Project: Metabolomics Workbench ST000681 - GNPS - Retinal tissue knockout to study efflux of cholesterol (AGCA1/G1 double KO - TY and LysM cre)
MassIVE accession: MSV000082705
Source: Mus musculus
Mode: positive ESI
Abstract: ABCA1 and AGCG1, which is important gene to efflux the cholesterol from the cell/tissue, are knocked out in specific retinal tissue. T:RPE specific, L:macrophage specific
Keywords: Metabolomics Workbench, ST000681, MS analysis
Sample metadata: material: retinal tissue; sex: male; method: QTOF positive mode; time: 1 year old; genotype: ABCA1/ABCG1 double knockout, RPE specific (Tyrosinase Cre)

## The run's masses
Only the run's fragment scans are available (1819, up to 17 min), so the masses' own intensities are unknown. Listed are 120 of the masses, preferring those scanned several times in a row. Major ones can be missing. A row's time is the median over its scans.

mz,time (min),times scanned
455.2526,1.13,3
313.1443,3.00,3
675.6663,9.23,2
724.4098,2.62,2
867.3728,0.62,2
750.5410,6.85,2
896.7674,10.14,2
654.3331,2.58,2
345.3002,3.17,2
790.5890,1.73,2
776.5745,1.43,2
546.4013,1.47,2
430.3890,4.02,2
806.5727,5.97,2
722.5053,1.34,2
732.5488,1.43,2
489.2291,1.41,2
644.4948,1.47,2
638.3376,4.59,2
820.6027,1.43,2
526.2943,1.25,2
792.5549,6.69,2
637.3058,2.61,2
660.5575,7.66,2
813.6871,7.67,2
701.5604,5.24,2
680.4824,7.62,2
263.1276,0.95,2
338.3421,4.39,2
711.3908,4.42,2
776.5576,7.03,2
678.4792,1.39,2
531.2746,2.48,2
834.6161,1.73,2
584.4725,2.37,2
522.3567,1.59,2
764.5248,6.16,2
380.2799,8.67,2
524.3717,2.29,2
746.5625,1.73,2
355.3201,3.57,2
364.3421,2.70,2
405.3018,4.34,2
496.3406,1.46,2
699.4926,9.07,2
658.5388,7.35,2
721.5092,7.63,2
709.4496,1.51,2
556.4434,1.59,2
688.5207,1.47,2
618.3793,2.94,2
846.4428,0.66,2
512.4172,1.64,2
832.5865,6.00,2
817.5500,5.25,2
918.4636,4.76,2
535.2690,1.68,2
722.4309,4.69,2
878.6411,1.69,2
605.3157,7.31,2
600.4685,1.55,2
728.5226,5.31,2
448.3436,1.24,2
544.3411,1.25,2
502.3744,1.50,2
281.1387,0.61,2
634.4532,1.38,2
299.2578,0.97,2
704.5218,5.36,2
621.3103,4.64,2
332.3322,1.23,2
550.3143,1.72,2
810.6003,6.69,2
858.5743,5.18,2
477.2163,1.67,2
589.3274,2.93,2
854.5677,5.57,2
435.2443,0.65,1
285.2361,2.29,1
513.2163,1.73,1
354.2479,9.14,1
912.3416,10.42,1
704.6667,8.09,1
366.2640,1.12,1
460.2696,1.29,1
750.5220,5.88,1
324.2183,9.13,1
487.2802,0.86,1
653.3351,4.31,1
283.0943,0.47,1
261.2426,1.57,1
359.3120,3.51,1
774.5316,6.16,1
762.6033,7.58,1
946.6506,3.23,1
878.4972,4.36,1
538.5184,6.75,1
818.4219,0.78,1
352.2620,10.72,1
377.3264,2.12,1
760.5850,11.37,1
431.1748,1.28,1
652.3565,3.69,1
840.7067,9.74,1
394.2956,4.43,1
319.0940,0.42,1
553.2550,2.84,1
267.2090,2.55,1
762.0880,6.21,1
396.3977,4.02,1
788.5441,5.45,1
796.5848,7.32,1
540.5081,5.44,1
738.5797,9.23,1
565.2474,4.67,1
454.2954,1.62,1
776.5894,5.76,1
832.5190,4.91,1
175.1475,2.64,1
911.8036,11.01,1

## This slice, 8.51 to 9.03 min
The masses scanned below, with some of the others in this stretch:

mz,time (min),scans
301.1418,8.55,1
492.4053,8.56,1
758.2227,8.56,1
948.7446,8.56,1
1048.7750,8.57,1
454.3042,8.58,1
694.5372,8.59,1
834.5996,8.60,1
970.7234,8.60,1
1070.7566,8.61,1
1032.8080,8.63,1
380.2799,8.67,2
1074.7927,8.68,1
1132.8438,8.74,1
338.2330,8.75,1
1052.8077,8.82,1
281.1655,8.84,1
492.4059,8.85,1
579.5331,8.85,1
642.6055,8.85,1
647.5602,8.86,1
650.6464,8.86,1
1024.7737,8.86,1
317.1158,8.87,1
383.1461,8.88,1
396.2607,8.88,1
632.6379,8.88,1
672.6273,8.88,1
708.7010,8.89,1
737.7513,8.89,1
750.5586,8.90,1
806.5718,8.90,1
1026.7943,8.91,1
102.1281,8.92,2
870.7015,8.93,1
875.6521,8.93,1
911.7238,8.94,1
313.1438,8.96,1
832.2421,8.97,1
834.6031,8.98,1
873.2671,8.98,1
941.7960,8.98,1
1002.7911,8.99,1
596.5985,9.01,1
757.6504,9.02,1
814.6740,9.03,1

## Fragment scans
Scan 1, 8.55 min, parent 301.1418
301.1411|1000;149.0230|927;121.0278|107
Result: Likely formula C16H22O4 ([M+Na]+, ion C16H22NaO4+). Confidence 0.90. Likely class: Benzene and substituted derivatives. Another ion of the same compound would help confirm this.
Fragment ions: 301.1411 = C16H22NaO4+ precursor; 149.0230 = C8H5O3+; 121.0278 = C7H5O2+

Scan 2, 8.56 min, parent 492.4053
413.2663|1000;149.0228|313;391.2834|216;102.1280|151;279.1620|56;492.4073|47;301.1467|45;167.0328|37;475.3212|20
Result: Tentative composition C30H54NO4+. A better scan would help confirm this. Much of the strong signal is not assigned to this ion.

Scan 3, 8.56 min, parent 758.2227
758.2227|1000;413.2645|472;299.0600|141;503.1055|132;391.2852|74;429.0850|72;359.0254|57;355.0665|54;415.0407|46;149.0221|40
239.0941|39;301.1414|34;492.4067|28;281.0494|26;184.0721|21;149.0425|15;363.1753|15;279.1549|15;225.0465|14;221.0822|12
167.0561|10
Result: Reads as siloxane background ion. A better scan would help confirm this. Confidence 0.93.

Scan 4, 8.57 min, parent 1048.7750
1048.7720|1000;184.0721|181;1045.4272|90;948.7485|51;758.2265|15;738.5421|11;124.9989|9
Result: Tentative composition C64H107NO8P+. Confidence 0.52.
Fragment ions: 1048.7720 = C64H107NO8P+ precursor; 184.0721 = C5H15NO4P+; 124.9989 = C2H6O4P+

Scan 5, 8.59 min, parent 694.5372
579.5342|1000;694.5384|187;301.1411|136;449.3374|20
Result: Composition C37H77NO8P+; not identified further.

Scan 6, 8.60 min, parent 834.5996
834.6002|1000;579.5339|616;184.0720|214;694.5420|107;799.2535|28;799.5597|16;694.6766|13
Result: Probably PC 40:6, C48H84NO8P, as [M+H]+. A better scan would help confirm this. Confidence 0.71.
Fragment ions: 834.6002 = C48H85NO8P+ precursor; 579.5339 = C37H71O4+; 184.0720 = C5H15NO4P+

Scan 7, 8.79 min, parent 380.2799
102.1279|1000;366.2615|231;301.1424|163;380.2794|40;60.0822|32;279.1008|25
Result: Tentative formulas, best first: C22H38NO4+, score 0.66. Top candidate: [M+H]+ of C22H37NO4. Under C22H38NO4+: assigned product ions: 366.2615 C21H36NO4+, 102.1279 C6H16N+. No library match.

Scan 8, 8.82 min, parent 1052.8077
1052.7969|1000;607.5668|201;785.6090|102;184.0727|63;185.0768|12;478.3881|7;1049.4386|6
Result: Tentatively the lipid PC 56:9 (C64H110NO8P, [M+H]+). Confidence 0.57.
Fragment ions: 1052.7969 = C64H111NO8P+ precursor; 607.5668 = C39H75O4+; 184.0727 = C5H15NO4P+

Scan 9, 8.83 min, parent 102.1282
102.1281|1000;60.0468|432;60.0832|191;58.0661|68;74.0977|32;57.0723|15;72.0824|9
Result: Likely formula C6H15N ([M+H]+, ion C6H16N+).

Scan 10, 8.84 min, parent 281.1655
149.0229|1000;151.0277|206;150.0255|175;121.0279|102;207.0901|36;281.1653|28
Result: Likely formula C16H22O4 ([M+H]+, ion C16H23O4+). Confidence 0.87. Likely class: Benzene and substituted derivatives. The selected precursor is its M+2 isotope peak.

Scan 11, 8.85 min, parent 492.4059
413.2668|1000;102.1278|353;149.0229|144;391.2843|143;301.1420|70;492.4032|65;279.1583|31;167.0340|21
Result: Tentative composition C30H54NO4+. A better scan would help confirm this. Much of the strong signal is not assigned to this ion.

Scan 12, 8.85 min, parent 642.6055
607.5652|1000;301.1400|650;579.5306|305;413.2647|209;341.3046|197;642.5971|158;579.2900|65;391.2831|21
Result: Tentative composition C39H80NO5+.
Fragment ions: 642.5971 = C39H80NO5+ precursor; 607.5652 = C39H75O4+; 579.5306 = C37H71O4+; 341.3046 = C21H41O3+

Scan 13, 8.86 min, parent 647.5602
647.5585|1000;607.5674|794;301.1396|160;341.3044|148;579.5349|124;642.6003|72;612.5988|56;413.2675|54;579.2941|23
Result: Tentative composition C39H76NaO5+.
Fragment ions: 647.5585 = C39H76NaO5+ precursor; 341.3044 = C21H41O3+

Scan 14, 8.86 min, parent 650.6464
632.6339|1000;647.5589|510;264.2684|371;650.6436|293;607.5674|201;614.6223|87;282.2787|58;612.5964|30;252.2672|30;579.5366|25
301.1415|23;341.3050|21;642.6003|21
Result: ceramide; Cer 18:1;O2/24:0; C42H83NO3; [M+H]+.
Fragment ions: 650.6436 = C42H84NO3+ precursor; 632.6339 = C42H82NO2+; 614.6223 = C42H80NO+; 282.2787 = C18H36NO+; 264.2684 = C18H34N+

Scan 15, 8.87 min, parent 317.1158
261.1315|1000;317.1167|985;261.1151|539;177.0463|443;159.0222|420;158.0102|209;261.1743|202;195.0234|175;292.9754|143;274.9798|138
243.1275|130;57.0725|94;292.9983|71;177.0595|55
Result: Tentative composition C16H22KO4+. Another ion of the same compound would help confirm this. Much of the strong signal is not assigned to this ion.

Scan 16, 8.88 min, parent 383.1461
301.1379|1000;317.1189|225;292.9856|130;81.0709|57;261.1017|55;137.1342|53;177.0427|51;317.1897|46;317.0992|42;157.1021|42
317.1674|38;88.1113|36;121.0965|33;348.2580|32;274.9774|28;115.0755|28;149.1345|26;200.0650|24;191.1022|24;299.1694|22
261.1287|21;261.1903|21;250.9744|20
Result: Tentative composition C20H24NaO6+. Much of the strong signal is not assigned to this ion.

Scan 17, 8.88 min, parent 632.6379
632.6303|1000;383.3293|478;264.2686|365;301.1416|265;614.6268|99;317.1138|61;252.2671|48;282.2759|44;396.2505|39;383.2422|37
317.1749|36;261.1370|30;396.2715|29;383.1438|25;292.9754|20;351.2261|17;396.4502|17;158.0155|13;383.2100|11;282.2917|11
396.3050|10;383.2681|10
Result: Comes out with scan 14, and the two masses fit one molecule, C42H83NO3, as [M+H]+ there and [M+H-H2O]+ here. That would make the ion C42H82NO2+.

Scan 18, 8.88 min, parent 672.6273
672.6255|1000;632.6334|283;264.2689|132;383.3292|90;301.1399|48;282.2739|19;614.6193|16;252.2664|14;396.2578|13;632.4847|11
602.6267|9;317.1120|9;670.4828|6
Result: Comes out with scan 14, and the two masses fit one molecule, C42H83NO3, as [M+H]+ there and [M+Na]+ here. Tentatively the lipid Cer 42:1;O2 (C42H83NO3, [M+Na]+). Another ion of the same compound would help confirm this. Confidence 0.51.
Fragment ions: 672.6255 = C42H83NNaO3+ precursor; 264.2689 = C18H34N+

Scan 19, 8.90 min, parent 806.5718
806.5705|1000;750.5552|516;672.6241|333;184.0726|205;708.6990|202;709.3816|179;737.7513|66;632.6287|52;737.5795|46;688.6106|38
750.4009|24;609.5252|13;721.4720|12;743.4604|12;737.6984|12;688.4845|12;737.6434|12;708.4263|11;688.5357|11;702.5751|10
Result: Tentative composition C46H81NO8P+.

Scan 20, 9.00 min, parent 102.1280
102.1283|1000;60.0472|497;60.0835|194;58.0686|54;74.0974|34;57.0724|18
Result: Tentative composition C6H16N+.

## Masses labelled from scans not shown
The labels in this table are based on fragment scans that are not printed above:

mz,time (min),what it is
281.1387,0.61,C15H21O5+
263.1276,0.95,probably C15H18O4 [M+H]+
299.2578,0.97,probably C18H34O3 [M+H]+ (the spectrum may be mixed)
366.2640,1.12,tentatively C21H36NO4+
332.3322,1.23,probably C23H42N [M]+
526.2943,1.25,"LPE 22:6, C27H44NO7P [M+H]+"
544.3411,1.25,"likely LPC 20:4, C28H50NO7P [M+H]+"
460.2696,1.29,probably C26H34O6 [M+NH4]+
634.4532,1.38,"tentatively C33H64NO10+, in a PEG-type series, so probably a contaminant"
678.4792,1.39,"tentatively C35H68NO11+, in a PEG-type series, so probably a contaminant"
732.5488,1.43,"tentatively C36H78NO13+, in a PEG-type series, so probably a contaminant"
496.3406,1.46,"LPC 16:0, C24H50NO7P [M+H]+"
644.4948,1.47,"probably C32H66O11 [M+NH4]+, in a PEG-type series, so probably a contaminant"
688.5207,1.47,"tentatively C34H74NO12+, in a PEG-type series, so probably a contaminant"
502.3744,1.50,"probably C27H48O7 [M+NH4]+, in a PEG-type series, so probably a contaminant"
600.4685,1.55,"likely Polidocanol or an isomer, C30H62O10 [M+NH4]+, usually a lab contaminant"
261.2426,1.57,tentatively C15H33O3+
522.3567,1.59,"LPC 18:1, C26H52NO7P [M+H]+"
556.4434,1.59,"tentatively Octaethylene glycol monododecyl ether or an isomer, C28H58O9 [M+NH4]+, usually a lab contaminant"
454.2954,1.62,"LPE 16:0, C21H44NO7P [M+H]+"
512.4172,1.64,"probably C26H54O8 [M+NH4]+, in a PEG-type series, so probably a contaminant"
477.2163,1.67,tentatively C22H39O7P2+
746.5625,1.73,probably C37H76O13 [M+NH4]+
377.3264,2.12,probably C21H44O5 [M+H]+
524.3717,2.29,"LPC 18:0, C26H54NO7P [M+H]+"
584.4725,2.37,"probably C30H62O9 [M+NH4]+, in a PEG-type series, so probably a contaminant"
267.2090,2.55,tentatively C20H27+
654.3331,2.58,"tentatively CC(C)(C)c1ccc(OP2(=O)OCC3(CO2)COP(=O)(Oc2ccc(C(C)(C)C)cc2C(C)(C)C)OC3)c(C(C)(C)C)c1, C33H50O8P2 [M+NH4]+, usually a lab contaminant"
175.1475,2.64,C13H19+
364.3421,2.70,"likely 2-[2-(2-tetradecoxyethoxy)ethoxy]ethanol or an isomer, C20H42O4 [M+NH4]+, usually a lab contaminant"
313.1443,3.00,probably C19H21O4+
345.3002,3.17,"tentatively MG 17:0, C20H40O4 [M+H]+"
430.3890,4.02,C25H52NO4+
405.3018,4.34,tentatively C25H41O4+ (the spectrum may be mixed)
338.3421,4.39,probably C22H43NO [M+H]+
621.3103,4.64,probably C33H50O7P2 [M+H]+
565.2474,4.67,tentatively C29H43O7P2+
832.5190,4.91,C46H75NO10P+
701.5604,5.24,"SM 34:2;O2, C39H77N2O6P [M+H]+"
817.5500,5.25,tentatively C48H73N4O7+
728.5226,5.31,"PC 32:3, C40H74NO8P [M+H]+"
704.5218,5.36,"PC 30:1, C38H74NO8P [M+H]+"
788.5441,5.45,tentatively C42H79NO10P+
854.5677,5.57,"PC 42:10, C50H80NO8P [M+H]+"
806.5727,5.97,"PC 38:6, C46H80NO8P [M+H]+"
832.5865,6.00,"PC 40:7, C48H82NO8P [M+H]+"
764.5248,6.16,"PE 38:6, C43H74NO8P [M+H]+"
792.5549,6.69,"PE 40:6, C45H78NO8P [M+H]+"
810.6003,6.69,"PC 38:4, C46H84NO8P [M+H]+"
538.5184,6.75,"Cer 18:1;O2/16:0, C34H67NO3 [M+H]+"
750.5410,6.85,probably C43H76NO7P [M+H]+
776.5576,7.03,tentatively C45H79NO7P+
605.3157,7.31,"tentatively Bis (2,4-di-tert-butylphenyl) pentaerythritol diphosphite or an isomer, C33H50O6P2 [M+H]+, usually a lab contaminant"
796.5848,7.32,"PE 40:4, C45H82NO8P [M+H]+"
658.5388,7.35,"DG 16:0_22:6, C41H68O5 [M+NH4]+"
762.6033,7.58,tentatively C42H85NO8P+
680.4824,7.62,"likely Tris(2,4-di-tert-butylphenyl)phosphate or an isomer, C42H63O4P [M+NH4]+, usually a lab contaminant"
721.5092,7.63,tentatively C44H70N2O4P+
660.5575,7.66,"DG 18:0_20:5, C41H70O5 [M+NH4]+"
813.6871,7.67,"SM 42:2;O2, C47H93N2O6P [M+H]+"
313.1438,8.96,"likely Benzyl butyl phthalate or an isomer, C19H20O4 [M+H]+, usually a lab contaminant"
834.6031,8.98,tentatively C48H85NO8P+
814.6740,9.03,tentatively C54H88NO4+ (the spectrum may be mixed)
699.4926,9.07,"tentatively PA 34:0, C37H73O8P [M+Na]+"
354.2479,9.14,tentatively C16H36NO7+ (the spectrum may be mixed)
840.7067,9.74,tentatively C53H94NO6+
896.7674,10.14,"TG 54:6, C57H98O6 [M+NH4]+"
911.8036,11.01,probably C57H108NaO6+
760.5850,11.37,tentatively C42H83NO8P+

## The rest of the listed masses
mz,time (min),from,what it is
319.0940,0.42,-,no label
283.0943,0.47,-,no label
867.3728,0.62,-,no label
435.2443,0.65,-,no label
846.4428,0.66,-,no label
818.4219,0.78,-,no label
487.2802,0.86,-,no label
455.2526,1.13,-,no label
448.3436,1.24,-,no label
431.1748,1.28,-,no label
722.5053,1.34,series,"likely a PEG-type polymer or detergent, one of a series with steps of C2H4O"
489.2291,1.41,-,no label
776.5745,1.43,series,"likely a PEG-type polymer or detergent, one of a series with steps of C2H4O"
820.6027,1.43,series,"likely a PEG-type polymer or detergent, one of a series with steps of C2H4O"
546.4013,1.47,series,"likely a PEG-type polymer or detergent, one of a series with steps of C2H4O"
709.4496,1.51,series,"likely a PEG-type polymer or detergent, one of a series with steps of C2H4O"
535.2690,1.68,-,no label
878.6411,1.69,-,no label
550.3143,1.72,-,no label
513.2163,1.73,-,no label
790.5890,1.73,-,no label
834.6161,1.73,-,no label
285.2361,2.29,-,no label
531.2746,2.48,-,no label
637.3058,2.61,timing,"probably [M+H]+ of the molecule that gives 654.3331 (C33H50O8P2), usually a lab contaminant"
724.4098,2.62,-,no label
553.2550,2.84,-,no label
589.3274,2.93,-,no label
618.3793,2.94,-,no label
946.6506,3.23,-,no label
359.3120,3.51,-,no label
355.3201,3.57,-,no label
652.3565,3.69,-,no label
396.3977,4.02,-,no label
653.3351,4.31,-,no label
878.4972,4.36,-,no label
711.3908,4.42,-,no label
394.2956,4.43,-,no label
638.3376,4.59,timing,probably [M+NH4]+ of the molecule that gives 621.3103 (C33H50O7P2)
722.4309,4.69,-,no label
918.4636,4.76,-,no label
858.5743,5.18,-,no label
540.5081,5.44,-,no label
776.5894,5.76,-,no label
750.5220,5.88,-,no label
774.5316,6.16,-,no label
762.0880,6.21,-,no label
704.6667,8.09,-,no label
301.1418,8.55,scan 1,probably C16H22O4 [M+Na]+
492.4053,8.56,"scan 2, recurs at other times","tentatively C30H54NO4+ (the spectrum may be mixed) (perhaps background, or a peak's tail)"
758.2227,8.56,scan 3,probably a siloxane background ion
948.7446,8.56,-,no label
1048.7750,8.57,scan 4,tentatively C64H107NO8P+
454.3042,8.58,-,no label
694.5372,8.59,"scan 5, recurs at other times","probably C37H77NO8P+ (perhaps background, or a peak's tail)"
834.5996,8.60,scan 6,"likely PC 40:6, C48H84NO8P [M+H]+"
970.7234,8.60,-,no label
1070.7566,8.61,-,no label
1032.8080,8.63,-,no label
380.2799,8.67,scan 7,no label
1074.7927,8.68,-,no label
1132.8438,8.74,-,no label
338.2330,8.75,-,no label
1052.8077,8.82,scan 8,"tentatively PC 56:9, C64H110NO8P [M+H]+"
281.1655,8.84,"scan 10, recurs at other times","perhaps an isotope peak of C16H23O4+ (perhaps background, or a peak's tail)"
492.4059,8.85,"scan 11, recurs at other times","tentatively C30H54NO4+ (the spectrum may be mixed) (perhaps background, or a peak's tail)"
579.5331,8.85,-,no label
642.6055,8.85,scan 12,tentatively C39H80NO5+
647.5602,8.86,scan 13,tentatively C39H76NaO5+
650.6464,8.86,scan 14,"Cer 18:1;O2/24:0, C42H83NO3 [M+H]+"
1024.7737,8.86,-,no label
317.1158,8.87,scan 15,tentatively C16H22KO4+ (the spectrum may be mixed)
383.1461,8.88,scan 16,tentatively C20H24NaO6+ (the spectrum may be mixed)
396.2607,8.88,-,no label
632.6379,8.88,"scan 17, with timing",probably [M+H-H2O]+ of the molecule that gives 650.6464 (Cer 18:1;O2/24:0)
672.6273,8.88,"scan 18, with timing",probably [M+Na]+ of the molecule that gives 650.6464 (Cer 18:1;O2/24:0)
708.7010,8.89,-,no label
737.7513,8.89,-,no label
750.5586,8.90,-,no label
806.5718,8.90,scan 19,tentatively C46H81NO8P+
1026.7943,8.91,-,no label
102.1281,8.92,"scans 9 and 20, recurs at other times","probably C6H15N [M+H]+ (perhaps background, or a peak's tail)"
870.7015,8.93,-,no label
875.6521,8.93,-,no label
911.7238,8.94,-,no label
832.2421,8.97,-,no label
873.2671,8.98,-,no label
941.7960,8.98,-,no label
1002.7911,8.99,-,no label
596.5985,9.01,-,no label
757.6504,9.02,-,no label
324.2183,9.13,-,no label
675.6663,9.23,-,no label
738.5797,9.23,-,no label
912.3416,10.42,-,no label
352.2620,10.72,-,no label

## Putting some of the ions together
- At 2.58 min, 2 masses probably come from one molecule, tentatively CC(C)(C)c1ccc(OP2(=O)OCC3(CO2)COP(=O)(Oc2ccc(C(C)(C)C)cc2C(C)(C)C)OC3)c(C(C)(C)C)c1 (C33H50O8P2), usually a lab contaminant: 654.3331 [M+NH4]+ and 637.3058 [M+H]+.
- At 4.64 min, 2 masses probably come from one molecule, C33H50O7P2: 621.3103 [M+H]+ and 638.3376 [M+NH4]+.
- At 8.86 min, 3 masses probably come from one molecule, Cer 18:1;O2/24:0 (C42H83NO3): 650.6464 [M+H]+, 672.6273 [M+Na]+ and 632.6379 [M+H-H2O]+.